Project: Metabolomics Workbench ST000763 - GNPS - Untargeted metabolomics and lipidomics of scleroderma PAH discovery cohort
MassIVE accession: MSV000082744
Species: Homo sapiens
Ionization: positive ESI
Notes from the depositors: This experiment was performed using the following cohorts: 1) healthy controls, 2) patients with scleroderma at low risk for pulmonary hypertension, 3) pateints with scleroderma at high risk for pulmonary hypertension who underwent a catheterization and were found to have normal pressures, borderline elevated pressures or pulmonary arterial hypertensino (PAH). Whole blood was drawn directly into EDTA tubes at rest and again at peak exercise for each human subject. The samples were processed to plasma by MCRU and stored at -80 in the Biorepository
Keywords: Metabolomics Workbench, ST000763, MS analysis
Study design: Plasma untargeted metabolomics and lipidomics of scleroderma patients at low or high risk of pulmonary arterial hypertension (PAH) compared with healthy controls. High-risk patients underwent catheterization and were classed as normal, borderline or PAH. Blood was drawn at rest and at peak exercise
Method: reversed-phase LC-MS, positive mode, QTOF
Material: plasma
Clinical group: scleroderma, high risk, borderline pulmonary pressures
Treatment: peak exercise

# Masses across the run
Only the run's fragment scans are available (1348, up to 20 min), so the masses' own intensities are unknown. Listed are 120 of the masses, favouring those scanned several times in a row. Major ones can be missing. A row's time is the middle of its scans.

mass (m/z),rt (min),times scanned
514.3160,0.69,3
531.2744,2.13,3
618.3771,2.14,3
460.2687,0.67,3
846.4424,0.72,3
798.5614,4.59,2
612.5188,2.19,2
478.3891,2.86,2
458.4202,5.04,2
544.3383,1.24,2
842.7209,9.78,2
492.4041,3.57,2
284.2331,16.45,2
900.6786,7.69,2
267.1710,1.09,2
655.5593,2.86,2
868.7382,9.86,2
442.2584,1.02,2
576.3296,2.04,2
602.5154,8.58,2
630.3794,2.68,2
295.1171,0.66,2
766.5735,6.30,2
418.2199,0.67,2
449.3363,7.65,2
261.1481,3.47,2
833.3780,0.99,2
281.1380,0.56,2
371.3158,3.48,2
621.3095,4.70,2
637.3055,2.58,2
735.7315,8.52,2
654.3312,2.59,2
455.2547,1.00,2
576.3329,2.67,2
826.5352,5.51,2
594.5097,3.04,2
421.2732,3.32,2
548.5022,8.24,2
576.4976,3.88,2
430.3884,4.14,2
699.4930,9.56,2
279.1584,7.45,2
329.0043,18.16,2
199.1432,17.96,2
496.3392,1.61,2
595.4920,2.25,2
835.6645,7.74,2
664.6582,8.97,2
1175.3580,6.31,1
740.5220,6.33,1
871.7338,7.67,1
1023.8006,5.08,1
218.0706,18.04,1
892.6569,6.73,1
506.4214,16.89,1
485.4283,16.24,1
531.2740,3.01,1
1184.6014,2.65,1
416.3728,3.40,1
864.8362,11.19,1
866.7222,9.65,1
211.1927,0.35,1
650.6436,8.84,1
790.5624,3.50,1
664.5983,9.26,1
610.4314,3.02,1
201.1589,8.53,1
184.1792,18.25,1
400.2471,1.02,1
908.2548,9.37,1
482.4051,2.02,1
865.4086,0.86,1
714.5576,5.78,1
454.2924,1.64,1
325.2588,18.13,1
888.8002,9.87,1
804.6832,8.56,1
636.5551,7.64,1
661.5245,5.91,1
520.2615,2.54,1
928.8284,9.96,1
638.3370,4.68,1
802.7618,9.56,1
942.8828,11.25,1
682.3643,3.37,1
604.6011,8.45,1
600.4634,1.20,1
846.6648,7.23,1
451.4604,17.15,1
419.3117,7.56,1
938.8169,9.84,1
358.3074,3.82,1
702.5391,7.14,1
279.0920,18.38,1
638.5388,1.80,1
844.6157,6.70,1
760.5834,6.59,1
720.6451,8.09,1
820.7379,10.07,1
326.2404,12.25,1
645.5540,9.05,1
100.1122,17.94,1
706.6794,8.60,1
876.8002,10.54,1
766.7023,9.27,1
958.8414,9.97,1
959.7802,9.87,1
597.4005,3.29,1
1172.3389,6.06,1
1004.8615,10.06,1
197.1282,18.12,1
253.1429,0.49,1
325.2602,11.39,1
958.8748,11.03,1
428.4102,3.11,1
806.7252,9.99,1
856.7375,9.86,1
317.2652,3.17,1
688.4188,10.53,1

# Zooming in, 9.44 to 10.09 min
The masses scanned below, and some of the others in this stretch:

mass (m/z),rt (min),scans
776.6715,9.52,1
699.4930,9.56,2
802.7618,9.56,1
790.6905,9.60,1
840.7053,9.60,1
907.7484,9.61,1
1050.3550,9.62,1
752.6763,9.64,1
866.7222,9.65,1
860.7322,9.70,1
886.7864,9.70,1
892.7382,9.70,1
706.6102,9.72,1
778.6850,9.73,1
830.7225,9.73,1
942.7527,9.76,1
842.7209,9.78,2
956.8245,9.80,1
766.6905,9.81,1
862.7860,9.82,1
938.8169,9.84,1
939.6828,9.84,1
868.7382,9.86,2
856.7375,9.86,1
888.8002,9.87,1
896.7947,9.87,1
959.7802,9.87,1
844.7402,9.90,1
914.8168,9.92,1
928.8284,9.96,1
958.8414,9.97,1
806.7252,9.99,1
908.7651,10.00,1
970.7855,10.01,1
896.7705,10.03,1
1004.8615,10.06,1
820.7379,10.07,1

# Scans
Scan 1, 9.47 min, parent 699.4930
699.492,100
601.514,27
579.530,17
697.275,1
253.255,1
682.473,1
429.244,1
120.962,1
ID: C37H73NaO8P+; most likely C37H73O8P as [M+Na]+. No structure assigned. Estimated probability 0.99.
Peaks: 699.492: C37H73NaO8P+ (precursor); 601.514: C37H70NaO4+ (H3PO4 lost); 579.530: C35H72NaO4+

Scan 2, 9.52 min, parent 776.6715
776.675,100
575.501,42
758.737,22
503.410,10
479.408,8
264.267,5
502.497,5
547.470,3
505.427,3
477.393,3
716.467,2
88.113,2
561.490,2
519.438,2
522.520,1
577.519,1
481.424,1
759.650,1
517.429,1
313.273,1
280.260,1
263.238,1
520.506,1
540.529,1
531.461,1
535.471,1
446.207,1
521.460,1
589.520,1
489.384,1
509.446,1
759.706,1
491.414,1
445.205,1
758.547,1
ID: Lipid: TG 45:3 (C48H86O6, [M+NH4]+).
Peaks: 776.675: C48H90NO6+ (precursor); 575.501: C37H67O4+; 561.490: C36H65O4+; 547.470: C35H63O4+; 505.427: C32H57O4+; 503.410: C32H55O4+; 502.497: C34H64NO+; 479.408: C30H55O4+; 477.393: C30H53O4+; 264.267: C18H34N+; 88.113: C5H14N+

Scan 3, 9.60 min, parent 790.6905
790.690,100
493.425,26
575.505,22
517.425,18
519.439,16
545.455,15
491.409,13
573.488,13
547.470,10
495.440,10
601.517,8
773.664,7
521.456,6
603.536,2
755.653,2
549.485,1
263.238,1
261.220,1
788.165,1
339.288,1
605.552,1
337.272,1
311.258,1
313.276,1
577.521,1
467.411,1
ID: Lipid: TG 46:3 (C49H88O6, [M+NH4]+).
Peaks: 790.690: C49H92NO6+ (precursor); 773.664: C49H89O6+ (NH3 lost); 755.653: C49H87O5+ (H2O + NH3 lost); 603.536: C39H71O4+; 601.517: C39H69O4+; 575.505: C37H67O4+; 573.488: C37H65O4+; 549.485: C35H65O4+; 547.470: C35H63O4+; 545.455: C35H61O4+; 521.456: C33H61O4+; 519.439: C33H59O4+; 517.425: C33H57O4+; 495.440: C31H59O4+; 493.425: C31H57O4+; 491.409: C31H55O4+

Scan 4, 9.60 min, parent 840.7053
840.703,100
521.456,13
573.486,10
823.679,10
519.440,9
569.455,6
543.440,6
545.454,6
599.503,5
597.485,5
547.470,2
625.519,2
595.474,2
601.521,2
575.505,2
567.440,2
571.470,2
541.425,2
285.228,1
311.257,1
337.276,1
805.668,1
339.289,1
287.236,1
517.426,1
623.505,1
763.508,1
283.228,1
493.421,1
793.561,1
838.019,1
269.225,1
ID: [M+NH4]+ of TG 50:6, C53H90O6 (rule-based lipid annotation). Only the total of carbons and double bonds is known.
Peaks: 840.703: C53H94NO6+ (precursor); 823.679: C53H91O6+ (NH3 lost); 805.668: C53H89O5+ (H2O + NH3 lost); 625.519: C41H69O4+; 623.505: C41H67O4+; 601.521: C39H69O4+; 599.503: C39H67O4+; 597.485: C39H65O4+; 595.474: C39H63O4+; 575.505: C37H67O4+; 573.486: C37H65O4+; 571.470: C37H63O4+; 569.455: C37H61O4+; 567.440: C37H59O4+; 547.470: C35H63O4+; 545.454: C35H61O4+; 543.440: C35H59O4+; 541.425: C35H57O4+; 521.456: C33H61O4+; 519.440: C33H59O4+; 517.426: C33H57O4+; 339.289: C21H39O3+; 337.276: C21H37O3+; 311.257: C19H35O3+; 287.236: C20H31O+; 283.228: C17H31O3+; 269.225: C20H29+

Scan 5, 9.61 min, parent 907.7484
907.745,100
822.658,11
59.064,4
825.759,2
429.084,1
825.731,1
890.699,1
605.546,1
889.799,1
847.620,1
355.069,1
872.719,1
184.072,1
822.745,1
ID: The ion is C57H99N2O6+. Another ion of the same compound would help confirm this. Estimated probability 0.94.
Peaks: 907.745: C57H99N2O6+ (precursor); 872.719: C57H94NO5+ (H2O + NH3 lost); 825.731: C54H97O5+ (C3H2N2O lost); 822.658: C52H88NO6+ (C5H11N lost); 605.546: C34H73N2O6+

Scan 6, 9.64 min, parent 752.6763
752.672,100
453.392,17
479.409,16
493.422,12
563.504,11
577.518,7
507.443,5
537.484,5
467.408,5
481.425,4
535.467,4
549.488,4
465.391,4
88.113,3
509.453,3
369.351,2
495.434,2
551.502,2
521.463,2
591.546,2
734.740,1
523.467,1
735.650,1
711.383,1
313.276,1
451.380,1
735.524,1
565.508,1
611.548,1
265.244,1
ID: The ion is C46H90NO6+. Estimated probability 1.00.
Peaks: 752.672: C46H90NO6+ (precursor); 735.650: C46H87O6+ (NH3 lost); 577.518: C37H69O4+; 563.504: C36H67O4+; 551.502: C35H67O4+; 549.488: C35H65O4+; 507.443: C32H59O4+; 493.422: C31H57O4+; 481.425: C30H57O4+; 479.409: C30H55O4+; 467.408: C29H55O4+; 465.391: C29H53O4+; 453.392: C28H53O4+; 451.380: C28H51O4+; 369.351: C27H45+

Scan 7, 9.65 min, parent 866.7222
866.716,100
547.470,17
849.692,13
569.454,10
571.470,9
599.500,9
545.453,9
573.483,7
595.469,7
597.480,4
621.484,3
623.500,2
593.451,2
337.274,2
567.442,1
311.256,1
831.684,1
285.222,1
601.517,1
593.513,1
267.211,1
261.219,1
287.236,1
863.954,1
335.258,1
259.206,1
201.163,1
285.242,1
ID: Lipid: TG 52:7 (C55H92O6, [M+NH4]+). Only the total of carbons and double bonds is known.
Peaks: 866.716: C55H96NO6+ (precursor); 849.692: C55H93O6+ (NH3 lost); 831.684: C55H91O5+ (H2O + NH3 lost); 623.500: C41H67O4+; 621.484: C41H65O4+; 601.517: C39H69O4+; 599.500: C39H67O4+; 595.469: C39H63O4+; 593.513: C37H69O5+; 571.470: C37H63O4+; 569.454: C37H61O4+; 567.442: C37H59O4+; 547.470: C35H63O4+; 545.453: C35H61O4+; 337.274: C21H37O3+; 311.256: C19H35O3+; 287.236: C20H31O+; 285.222: C20H29O+; 267.211: C20H27+

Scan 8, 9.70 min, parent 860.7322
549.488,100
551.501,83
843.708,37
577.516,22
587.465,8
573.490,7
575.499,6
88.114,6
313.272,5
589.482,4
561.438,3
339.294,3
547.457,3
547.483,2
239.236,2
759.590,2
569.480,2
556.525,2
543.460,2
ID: C53H98NO7+; most likely C53H94O7 as [M+NH4]+. No structure assigned. Estimated probability 0.98.
Peaks: 843.708: C53H95O7+ (NH3 lost); 587.465: C37H63O5+; 577.516: C37H69O4+; 573.490: C37H65O4+; 551.501: C35H67O4+; 549.488: C35H65O4+; 313.272: C19H37O3+

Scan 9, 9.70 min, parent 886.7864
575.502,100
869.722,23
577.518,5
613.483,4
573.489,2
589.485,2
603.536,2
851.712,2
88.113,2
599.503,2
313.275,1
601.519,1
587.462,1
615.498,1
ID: C56H104NO6+; most likely C56H100O6 as [M+NH4]+. No structure assigned. Estimated probability 0.99.
Peaks: 577.518: C37H69O4+; 575.502: C37H67O4+

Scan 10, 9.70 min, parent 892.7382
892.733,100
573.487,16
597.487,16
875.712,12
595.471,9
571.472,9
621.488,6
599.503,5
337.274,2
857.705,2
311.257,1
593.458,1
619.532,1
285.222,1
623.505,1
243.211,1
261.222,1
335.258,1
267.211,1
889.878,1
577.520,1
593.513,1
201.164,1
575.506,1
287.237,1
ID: triacylglycerol; TG 54:8; C57H94O6; [M+NH4]+.
Peaks: 892.733: C57H98NO6+ (precursor); 875.712: C57H95O6+ (NH3 lost); 857.705: C57H93O5+ (H2O + NH3 lost); 623.505: C41H67O4+; 621.488: C41H65O4+; 619.532: C39H71O5+; 599.503: C39H67O4+; 597.487: C39H65O4+; 595.471: C39H63O4+; 593.458: C39H61O4+; 577.520: C37H69O4+; 573.487: C37H65O4+; 571.472: C37H63O4+; 337.274: C21H37O3+; 335.258: C21H35O3+; 311.257: C19H35O3+; 285.222: C20H29O+; 267.211: C20H27+; 261.222: C18H29O+; 243.211: C18H27+

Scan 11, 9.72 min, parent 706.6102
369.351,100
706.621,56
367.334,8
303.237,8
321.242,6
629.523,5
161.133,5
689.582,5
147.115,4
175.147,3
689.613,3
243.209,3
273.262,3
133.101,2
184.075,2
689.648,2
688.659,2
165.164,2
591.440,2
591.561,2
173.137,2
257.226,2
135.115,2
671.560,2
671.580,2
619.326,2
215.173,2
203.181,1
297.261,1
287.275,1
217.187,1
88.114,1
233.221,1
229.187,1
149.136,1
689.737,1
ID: Lipid CE 20:4;O (C47H76O3, [M+NH4]+); chains and positions are not fixed. Estimated probability 0.94.
Peaks: 706.621: C47H80NO3+ (precursor); 369.351: C27H45+; 367.334: C27H43+; 321.242: C20H33O3+; 161.133: C12H17+

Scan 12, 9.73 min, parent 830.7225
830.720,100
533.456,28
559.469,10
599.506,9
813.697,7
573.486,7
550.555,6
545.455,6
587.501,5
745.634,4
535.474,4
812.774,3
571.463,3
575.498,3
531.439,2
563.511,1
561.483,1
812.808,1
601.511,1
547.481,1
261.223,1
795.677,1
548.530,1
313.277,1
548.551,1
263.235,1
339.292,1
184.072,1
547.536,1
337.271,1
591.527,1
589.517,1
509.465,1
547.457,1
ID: The ion is C52H96NO6+. Estimated probability 0.99.
Peaks: 830.720: C52H96NO6+ (precursor); 813.697: C52H93O6+ (NH3 lost); 745.634: C47H85O6+ (C5H11N lost); 599.506: C39H67O4+; 587.501: C38H67O4+; 573.486: C37H65O4+; 571.463: C36H61NO4+•; 550.555: C36H72NO2+; 545.455: C35H61O4+; 535.474: C34H63O4+; 533.456: C34H61O4+; 531.439: C34H59O4+

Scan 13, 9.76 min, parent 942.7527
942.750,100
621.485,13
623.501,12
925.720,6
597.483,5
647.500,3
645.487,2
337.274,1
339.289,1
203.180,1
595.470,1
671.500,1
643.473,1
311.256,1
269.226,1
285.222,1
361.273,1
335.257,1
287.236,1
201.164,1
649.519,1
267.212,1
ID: The ion is C61H100NO6+. Estimated probability 1.00.
Peaks: 942.750: C61H100NO6+ (precursor); 671.500: C45H67O4+; 649.519: C43H69O4+; 647.500: C43H67O4+; 645.487: C43H65O4+; 643.473: C43H63O4+; 623.501: C41H67O4+; 621.485: C41H65O4+; 595.470: C39H63O4+; 361.273: C23H37O3+; 339.289: C21H39O3+; 337.274: C21H37O3+; 335.257: C21H35O3+; 287.236: C20H31O+; 285.222: C20H29O+; 269.226: C20H29+; 267.212: C20H27+; 203.180: C15H23+; 201.164: C15H21+

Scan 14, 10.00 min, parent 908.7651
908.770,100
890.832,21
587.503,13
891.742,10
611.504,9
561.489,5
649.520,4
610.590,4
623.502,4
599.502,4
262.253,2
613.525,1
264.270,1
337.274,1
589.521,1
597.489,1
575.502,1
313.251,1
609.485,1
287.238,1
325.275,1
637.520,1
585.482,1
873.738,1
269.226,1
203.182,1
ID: Lipid: TG 55:7 (C58H98O6, [M+NH4]+). Only the total of carbons and double bonds is known.
Peaks: 908.770: C58H102NO6+ (precursor); 891.742: C58H99O6+ (NH3 lost); 649.520: C43H69O4+; 623.502: C41H67O4+; 611.504: C40H67O4+; 610.590: C42H76NO+; 609.485: C40H65O4+; 599.502: C39H67O4+; 597.489: C39H65O4+; 589.521: C38H69O4+; 587.503: C38H67O4+; 575.502: C37H67O4+; 561.489: C36H65O4+; 337.274: C21H37O3+; 313.251: C22H33O+; 264.270: C18H34N+; 262.253: C18H32N+

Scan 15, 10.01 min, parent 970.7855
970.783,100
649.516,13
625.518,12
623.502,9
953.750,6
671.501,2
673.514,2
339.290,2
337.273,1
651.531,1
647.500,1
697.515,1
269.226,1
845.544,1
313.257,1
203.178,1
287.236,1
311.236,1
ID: The ion is C63H104NO6+. Estimated probability 0.99. Class: Glycerolipids.
Peaks: 970.783: C63H104NO6+ (precursor); 697.515: C47H69O4+; 671.501: C45H67O4+; 651.531: C43H71O4+; 649.516: C43H69O4+; 647.500: C43H67O4+; 625.518: C41H69O4+; 623.502: C41H67O4+; 339.290: C21H39O3+; 337.273: C21H37O3+; 311.236: C22H31O+; 287.236: C20H31O+; 269.226: C20H29+; 203.178: C15H23+

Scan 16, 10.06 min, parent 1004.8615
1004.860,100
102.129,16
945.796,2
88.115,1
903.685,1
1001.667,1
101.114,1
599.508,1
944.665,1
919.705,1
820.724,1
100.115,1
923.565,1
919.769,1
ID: Tentative composition C65H114NO6+. A better scan would help confirm this.

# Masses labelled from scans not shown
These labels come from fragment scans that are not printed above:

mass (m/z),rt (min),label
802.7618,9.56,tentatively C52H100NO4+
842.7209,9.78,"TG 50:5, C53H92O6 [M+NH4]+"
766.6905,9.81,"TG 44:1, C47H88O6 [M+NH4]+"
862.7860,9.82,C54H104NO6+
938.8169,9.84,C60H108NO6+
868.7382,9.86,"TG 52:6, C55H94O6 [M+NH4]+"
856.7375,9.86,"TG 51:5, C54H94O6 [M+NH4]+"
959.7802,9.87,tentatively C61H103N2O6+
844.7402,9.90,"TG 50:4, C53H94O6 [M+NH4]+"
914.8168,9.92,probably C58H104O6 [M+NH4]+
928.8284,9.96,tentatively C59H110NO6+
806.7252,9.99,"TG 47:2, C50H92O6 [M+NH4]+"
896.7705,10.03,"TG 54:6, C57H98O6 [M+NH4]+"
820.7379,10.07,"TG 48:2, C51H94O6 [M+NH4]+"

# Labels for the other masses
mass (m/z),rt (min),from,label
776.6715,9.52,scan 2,"TG 45:3, C48H86O6 [M+NH4]+"
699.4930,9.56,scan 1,probably C37H73O8P [M+Na]+
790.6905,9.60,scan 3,"TG 46:3, C49H88O6 [M+NH4]+"
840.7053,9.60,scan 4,"TG 50:6, C53H90O6 [M+NH4]+"
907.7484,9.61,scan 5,probably C57H99N2O6+
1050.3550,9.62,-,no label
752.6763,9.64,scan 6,C46H90NO6+
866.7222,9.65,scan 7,"TG 52:7, C55H92O6 [M+NH4]+"
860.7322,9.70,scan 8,probably C53H94O7 [M+NH4]+
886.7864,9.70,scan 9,probably C56H100O6 [M+NH4]+
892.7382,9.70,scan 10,"TG 54:8, C57H94O6 [M+NH4]+"
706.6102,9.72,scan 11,"CE 20:4;O, C47H76O3 [M+NH4]+"
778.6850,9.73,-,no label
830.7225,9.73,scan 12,C52H96NO6+
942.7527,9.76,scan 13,C61H100NO6+
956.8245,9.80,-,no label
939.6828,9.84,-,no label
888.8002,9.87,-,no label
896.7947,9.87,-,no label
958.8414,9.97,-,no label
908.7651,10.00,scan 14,"TG 55:7, C58H98O6 [M+NH4]+"
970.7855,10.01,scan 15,C63H104NO6+
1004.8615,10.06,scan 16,tentatively C65H114NO6+